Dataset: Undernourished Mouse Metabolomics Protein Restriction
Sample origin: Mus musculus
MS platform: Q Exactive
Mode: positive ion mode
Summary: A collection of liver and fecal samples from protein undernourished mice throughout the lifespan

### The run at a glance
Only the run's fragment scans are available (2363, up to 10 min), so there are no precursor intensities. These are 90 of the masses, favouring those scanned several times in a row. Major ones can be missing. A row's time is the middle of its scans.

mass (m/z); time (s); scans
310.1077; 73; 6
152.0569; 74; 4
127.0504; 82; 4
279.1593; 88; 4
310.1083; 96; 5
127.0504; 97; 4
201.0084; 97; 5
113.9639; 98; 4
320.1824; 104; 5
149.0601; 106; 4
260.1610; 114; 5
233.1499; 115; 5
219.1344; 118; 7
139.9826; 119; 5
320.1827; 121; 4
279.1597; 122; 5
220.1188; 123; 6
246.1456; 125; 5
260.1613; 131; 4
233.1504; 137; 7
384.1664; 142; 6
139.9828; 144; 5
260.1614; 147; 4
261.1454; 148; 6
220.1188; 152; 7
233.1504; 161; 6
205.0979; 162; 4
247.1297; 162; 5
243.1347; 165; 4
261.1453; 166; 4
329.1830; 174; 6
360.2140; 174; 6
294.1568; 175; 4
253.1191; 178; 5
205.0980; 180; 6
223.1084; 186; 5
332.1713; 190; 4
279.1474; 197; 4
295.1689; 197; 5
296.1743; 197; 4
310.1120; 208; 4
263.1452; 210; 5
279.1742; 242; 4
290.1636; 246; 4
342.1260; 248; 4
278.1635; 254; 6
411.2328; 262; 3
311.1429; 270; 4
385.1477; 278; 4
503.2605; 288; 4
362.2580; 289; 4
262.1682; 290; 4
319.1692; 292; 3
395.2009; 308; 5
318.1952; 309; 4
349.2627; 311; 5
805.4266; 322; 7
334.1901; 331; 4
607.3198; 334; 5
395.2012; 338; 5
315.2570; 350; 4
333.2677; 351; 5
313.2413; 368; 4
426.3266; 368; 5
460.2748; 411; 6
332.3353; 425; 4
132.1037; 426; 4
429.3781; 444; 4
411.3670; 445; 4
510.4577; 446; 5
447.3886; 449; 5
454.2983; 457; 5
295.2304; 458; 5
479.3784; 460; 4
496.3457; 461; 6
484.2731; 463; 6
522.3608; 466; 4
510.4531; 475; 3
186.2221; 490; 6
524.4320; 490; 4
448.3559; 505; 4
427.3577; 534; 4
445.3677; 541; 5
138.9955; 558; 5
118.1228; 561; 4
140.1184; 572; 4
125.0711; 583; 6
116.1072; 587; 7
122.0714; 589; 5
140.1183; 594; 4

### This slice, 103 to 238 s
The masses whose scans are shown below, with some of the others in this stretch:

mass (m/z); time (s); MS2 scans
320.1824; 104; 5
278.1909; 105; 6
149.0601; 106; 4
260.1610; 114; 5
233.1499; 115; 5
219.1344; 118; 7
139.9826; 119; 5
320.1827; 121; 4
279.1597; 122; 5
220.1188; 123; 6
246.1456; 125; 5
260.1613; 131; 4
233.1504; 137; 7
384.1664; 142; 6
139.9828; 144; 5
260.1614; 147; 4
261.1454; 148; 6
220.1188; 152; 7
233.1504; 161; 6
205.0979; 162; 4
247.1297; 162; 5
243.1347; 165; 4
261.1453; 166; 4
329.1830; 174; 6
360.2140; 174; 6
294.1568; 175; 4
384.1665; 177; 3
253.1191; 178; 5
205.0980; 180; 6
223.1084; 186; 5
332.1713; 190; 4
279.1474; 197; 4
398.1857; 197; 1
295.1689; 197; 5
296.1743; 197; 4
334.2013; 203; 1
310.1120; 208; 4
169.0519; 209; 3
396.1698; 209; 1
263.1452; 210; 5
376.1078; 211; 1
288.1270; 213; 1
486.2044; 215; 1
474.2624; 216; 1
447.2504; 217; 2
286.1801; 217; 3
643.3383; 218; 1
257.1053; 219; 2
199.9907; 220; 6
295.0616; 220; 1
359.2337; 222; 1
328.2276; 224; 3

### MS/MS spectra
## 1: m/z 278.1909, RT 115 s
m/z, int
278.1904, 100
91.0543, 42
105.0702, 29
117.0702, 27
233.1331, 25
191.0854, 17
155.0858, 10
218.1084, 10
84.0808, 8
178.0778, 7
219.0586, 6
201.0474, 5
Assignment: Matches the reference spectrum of Amitriptyline. Formula C20H23N, ion [M+H]+, structure CN(C)CCC=C1c2ccccc2CCc2ccccc21.
Peaks:
278.1904: precursor
233.1331: C18H17+ (loss of C2H7N)
191.0854: C15H11+ (loss of C5H13N)
155.0858: C12H11+
117.0702: C9H9+
105.0702: C8H9+
91.0543: C7H7+ benzyl/tropylium
84.0808: C5H10N+

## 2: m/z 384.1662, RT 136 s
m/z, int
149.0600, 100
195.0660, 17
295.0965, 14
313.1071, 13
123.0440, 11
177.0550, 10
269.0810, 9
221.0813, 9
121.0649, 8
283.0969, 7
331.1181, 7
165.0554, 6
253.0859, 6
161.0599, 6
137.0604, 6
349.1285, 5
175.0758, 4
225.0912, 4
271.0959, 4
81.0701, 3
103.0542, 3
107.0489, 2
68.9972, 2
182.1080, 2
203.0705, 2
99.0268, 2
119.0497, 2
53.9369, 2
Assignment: Ion C18H26NO8+, likely [M+NH4]+ of C18H22O8; structure open. Confidence 0.98.
Peaks:
349.1285: C18H21O7+ (loss of H2O + NH3)
331.1181: C18H19O6+ (loss of 2 H2O + NH3)
313.1071: C18H17O5+
295.0965: C18H15O4+
283.0969: C17H15O4+
269.0810: C16H13O4+
253.0859: C16H13O3+
221.0813: C12H13O4+
195.0660: C10H11O4+
177.0550: C10H9O3+
165.0554: C9H9O3+
161.0599: C10H9O2+
149.0600: C9H9O2+
137.0604: C8H9O2+
123.0440: C7H7O2+
121.0649: C8H9O+

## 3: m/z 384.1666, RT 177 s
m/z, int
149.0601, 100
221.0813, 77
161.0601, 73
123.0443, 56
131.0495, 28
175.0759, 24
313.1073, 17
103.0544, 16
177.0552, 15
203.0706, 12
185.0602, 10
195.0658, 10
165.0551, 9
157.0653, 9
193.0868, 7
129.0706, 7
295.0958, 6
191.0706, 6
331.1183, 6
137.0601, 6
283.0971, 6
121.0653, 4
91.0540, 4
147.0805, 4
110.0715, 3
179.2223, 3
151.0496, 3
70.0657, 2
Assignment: Ion C18H26NO8+, likely [M+NH4]+ of C18H22O8; structure open. Confidence 0.99.
Peaks:
331.1183: C18H19O6+ (loss of 2 H2O + NH3)
313.1073: C18H17O5+
295.0958: C18H15O4+
283.0971: C17H15O4+
221.0813: C12H13O4+
203.0706: C12H11O3+
195.0658: C10H11O4+
193.0868: C11H13O3+
191.0706: C11H11O3+
185.0602: C12H9O2+
177.0552: C10H9O3+
175.0759: C11H11O2+
165.0551: C9H9O3+
161.0601: C10H9O2+
157.0653: C11H9O+
149.0601: C9H9O2+
137.0601: C8H9O2+
131.0495: C9H7O+
129.0706: C10H9+
123.0443: C7H7O2+
103.0544: C8H7+

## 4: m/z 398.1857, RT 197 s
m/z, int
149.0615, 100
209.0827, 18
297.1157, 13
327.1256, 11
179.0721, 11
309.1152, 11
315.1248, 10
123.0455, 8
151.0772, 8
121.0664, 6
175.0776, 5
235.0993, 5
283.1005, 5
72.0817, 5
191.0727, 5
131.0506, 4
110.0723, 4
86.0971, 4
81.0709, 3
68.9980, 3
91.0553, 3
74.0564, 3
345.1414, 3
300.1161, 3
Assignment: Tentative composition C19H28NO8+. This scan alone may not settle the call. Much of the strong signal is not assigned to this ion.

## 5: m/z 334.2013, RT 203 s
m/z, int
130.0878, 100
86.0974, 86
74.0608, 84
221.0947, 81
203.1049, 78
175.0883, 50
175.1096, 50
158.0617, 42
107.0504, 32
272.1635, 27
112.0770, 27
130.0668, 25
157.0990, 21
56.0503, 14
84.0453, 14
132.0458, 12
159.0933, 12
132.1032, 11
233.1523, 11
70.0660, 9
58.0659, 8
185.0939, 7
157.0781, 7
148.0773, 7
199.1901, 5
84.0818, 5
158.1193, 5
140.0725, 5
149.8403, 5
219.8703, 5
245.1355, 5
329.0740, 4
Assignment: Ion C14H28N3O6+, likely [M+H]+ of C14H27N3O6; structure open. Confidence 0.99.
Peaks:
185.0939: C8H13N2O3+
175.0883: C10H11N2O+
159.0933: C10H11N2+
148.0773: C9H10NO+
132.1032: C6H14NO2+
132.0458: C8H6NO+
130.0878: C6H12NO2+
112.0770: C6H10NO+
107.0504: C7H7O+
86.0974: C5H12N+
84.0818: C5H10N+
84.0453: C4H6NO+
74.0608: C3H8NO+
70.0660: C4H8N+
58.0659: C3H8N+
56.0503: C3H6N+

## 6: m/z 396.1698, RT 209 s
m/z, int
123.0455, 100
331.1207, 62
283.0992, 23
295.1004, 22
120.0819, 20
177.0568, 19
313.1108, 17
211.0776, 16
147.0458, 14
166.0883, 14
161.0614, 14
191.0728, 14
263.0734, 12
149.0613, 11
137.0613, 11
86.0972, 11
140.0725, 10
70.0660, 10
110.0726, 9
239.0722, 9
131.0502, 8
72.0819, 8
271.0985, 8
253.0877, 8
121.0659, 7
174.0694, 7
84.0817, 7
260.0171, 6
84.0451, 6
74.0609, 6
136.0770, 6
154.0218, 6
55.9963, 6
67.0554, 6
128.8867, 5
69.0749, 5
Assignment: Ion formula C19H26NO8+; adduct and structure open. Confidence 1.00.
Peaks:
331.1207: C18H19O6+
283.0992: C17H15O4+
271.0985: C16H15O4+
253.0877: C16H13O3+
131.0502: C9H7O+
123.0455: C7H7O2+
121.0659: C8H9O+
67.0554: C5H7+

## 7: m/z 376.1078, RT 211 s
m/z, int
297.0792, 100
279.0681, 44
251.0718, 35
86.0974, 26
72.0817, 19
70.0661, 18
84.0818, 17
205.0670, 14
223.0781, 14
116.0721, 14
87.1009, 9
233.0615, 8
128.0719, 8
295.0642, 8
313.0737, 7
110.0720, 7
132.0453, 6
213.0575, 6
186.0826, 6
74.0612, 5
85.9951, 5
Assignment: Fragments with one fitting formula: 128.0719 C6H10NO2+, 116.0721 C5H10NO2+, 86.0974 C5H12N+, 84.0818 C5H10N+, 74.0612 C3H8NO+, 72.0817 C4H10N+, 70.0661 C4H8N+. Tentative formulas, best first: C15H22NO8S+, score 0.17.

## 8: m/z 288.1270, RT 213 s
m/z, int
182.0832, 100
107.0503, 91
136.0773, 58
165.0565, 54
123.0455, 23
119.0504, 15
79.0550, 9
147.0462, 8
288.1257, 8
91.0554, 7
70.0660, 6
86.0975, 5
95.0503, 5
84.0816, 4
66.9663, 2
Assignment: Fragments with one fitting formula: 107.0503 C7H7O+, 91.0554 C7H7+, 86.0975 C5H12N+, 79.0550 C6H7+, 70.0660 C4H8N+.

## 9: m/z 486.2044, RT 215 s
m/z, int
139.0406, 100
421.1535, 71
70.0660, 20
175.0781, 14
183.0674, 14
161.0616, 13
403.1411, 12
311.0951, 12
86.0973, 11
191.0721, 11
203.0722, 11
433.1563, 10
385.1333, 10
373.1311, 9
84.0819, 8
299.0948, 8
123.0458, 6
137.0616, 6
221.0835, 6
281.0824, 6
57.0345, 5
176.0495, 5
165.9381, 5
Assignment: Fragments with one fitting formula: 86.0973 C5H12N+, 84.0819 C5H10N+, 70.0660 C4H8N+.

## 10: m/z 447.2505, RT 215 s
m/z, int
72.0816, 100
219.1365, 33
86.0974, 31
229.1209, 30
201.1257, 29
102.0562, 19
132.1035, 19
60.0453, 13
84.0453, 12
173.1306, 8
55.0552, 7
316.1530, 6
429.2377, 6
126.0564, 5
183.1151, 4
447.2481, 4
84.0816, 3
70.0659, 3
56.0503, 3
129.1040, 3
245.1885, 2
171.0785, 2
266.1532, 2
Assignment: Ion C19H35N4O8+, likely [M+H]+ of C19H34N4O8; structure open. Confidence 1.00.
Candidates for C19H34N4O8 [M+H]+, with the chance of each:
0.19 CC(C)CC(NC(=O)C(CO)NC(=O)C(CCC(=O)O)NC(=O)C(N)C(C)C)C(=O)O (in silico)
0.81 none of these
Peaks:
447.2481: precursor
429.2377: C19H33N4O7+ (loss of H2O)
132.1035: C6H14NO2+
126.0564: C6H8NO2+
102.0562: C4H8NO2+
86.0974: C5H12N+
84.0453: C4H6NO+
72.0816: C4H10N+
60.0453: C2H6NO+
55.0552: C4H7+

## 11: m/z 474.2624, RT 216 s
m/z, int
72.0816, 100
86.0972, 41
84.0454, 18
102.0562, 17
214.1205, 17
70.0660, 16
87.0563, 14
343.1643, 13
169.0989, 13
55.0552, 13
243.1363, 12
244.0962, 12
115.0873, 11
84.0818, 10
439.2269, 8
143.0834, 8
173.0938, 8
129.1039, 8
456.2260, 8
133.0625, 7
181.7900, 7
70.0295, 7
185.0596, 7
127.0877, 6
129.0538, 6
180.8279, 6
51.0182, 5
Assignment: Ion C20H36N5O8+, likely [M+H]+ of C20H35N5O8; structure open. Confidence 0.95.
Peaks:
244.0962: C14H14NO3+
185.0596: C12H9O2+
129.0538: C6H9O3+
127.0877: C6H11N2O+
115.0873: C5H11N2O+
102.0562: C4H8NO2+
87.0563: C3H7N2O+
86.0972: C5H12N+
84.0818: C5H10N+
84.0454: C4H6NO+
72.0816: C4H10N+
70.0660: C4H8N+
70.0295: C3H4NO+
55.0552: C4H7+

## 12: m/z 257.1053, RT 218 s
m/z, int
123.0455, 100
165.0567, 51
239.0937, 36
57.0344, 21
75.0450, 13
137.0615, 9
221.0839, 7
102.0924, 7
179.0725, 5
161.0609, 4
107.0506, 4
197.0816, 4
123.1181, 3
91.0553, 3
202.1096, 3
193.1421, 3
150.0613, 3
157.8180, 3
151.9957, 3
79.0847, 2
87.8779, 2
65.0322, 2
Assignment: Ion C12H17O6+, likely [M+H]+ of C12H16O6; structure open. Confidence 0.97. Class: Glycerolipids.
Candidates for C12H16O6 [M+H]+, with the chance of each:
0.15 O=C(CCc1ccc(O)c(O)c1)OCC(O)CO (in silico)
0.03 O=C(CCc1ccc(O)c(O)c1)OC(CO)CO (in silico)
0.82 none of these
Peaks:
239.0937: C12H15O5+ (loss of H2O)
161.0609: C10H9O2+
123.0455: C7H7O2+
75.0450: C3H7O2+
57.0344: C3H5O+

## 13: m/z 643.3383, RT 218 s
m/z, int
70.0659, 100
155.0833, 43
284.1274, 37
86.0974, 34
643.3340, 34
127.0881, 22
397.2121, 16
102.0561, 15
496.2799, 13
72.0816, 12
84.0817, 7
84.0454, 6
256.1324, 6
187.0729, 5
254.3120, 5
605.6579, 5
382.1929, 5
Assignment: Fragments with one fitting formula: 127.0881 C6H11N2O+, 102.0561 C4H8NO2+, 86.0974 C5H12N+, 84.0817 C5H10N+, 84.0454 C4H6NO+, 72.0816 C4H10N+, 70.0659 C4H8N+.

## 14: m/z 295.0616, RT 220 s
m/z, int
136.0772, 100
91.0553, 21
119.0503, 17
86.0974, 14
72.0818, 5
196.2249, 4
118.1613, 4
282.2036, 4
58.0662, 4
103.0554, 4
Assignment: Comes out with scan 12, and the two masses fit one molecule, C12H16O6, as [M+H]+ there and [M+K]+ here. From this scan alone: Fragments with one fitting formula: 91.0553 C7H7+, 86.0974 C5H12N+, 72.0818 C4H10N+. Tentative formulas, best first: C17H12ClN2O+, score 0.10.

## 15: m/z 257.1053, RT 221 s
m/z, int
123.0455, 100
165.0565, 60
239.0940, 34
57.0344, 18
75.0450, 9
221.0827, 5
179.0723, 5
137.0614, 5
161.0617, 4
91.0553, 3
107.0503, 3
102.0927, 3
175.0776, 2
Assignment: Losses from the precursor: H2O to 239.0940. Tentative formulas, best first: C12H18ClN2O2+, score 0.55; C11H18N2O3P+, score 0.10. The first would be C12H17ClN2O2 as [M+H]+. Under C12H18ClN2O2+: assigned ions: 239.0940 C12H16ClN2O+, 221.0827 C12H14ClN2+, 123.0455 C7H7O2+, 75.0450 C3H7O2+, 57.0344 C3H5O+.

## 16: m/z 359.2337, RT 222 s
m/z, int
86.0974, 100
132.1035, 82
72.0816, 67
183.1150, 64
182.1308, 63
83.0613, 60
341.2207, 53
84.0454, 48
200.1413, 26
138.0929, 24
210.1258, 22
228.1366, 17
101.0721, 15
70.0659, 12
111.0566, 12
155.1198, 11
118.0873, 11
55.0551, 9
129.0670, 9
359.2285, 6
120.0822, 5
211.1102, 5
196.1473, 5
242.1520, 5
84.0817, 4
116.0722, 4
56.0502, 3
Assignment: Ion C16H31N4O5+, likely [M+H]+ of C16H30N4O5; structure open. Confidence 0.98.
Candidates for C16H30N4O5 [M+H]+, with the chance of each:
0.16 Gln-Val-Leu, CC(C)CC(NC(=O)C(NC(=O)C(N)CCC(N)=O)C(C)C)C(=O)O
0.84 none of these
Peaks:
359.2285: precursor
341.2207: C16H29N4O4+ (loss of H2O)
138.0929: C8H12NO+
129.0670: C5H9N2O2+
120.0822: C8H10N+
118.0873: C5H12NO2+
111.0566: C5H7N2O+
101.0721: C4H9N2O+
86.0974: C5H12N+
84.0817: C5H10N+
84.0454: C4H6NO+
83.0613: C4H7N2+
72.0816: C4H10N+
70.0659: C4H8N+
55.0551: C4H7+

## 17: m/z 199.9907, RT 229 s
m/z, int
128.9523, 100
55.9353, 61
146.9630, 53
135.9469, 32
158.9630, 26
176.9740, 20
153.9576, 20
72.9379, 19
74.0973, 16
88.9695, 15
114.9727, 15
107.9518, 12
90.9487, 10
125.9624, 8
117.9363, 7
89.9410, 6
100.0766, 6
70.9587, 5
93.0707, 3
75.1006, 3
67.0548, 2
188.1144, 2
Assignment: Likely inorganic or metal-containing ion. Confidence 0.80.

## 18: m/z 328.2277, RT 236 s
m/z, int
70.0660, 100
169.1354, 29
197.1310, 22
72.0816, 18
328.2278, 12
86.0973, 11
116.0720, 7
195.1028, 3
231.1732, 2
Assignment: Tentative formulas, best first: C21H30NO2+, score 0.82. The first would be C21H29NO2 as [M+H]+. Under C21H30NO2+: fragment formulas: 197.1310 C15H17+, 116.0720 C5H10NO2+, 86.0973 C5H12N+, 72.0816 C4H10N+, 70.0660 C4H8N+.

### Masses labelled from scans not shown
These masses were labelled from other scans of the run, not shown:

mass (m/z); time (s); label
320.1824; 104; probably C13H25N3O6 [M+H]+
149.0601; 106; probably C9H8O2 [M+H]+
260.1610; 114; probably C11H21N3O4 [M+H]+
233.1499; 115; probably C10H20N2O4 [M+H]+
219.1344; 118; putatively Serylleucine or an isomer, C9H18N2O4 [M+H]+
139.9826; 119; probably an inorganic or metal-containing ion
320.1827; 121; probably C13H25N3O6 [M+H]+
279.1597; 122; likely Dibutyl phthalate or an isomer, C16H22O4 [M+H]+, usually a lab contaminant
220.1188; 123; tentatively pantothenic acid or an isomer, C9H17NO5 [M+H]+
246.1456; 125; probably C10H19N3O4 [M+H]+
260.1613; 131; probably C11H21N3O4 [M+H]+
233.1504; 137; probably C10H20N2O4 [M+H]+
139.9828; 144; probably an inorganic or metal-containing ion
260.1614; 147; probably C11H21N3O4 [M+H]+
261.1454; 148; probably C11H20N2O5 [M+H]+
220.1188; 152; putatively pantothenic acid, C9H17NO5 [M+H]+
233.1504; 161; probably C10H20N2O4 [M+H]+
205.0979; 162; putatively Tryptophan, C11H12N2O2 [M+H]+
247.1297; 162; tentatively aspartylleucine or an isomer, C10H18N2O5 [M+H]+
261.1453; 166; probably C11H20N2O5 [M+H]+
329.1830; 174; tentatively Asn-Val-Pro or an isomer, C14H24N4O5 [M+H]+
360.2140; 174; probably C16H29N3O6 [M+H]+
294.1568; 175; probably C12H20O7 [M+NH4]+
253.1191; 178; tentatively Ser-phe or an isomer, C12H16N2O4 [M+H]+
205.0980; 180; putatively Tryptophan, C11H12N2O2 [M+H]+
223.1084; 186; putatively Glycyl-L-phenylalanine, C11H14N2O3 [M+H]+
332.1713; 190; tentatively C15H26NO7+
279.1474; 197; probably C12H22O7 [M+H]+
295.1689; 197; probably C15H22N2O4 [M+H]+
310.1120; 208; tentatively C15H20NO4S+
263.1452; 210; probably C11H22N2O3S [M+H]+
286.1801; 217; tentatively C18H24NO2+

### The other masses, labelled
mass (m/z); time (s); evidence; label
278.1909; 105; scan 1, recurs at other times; putatively Amitriptyline, C20H23N [M+H]+ (perhaps background, or a peak's tail)
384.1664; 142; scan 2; probably C18H22O8 [M+NH4]+
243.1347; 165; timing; probably [M+H-H2O]+ of the molecule that gives 261.1453 (C11H20N2O5)
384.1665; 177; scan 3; probably C18H22O8 [M+NH4]+
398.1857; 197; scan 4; tentatively C19H28NO8+ (the spectrum may be mixed)
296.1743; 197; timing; probably [M+NH4]+ of the molecule that gives 279.1474 (C12H22O7)
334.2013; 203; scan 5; probably C14H27N3O6 [M+H]+
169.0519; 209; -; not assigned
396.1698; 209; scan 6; C19H26NO8+
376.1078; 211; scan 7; not assigned
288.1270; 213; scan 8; not assigned
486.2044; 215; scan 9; not assigned
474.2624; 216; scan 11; probably C20H35N5O8 [M+H]+
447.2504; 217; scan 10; probably C19H34N4O8 [M+H]+
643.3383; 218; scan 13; not assigned
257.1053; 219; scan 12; probably C12H16O6 [M+H]+
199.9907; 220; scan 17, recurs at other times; probably an inorganic or metal-containing ion (perhaps background, or a peak's tail)
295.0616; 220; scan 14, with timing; probably [M+K]+ of the molecule that gives 257.1053 (C12H16O6)
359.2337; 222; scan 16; probably C16H30N4O5 [M+H]+
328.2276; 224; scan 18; not assigned

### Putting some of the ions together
- At 166 s, 2 masses probably come from one molecule, C11H20N2O5: 261.1453 [M+H]+ and 243.1347 [M+H-H2O]+.
- At 197 s, 2 masses probably come from one molecule, C12H22O7: 279.1474 [M+H]+ and 296.1743 [M+NH4]+.
- At 219 s, 2 masses probably come from one molecule, C12H16O6: 257.1053 [M+H]+ and 295.0616 [M+K]+.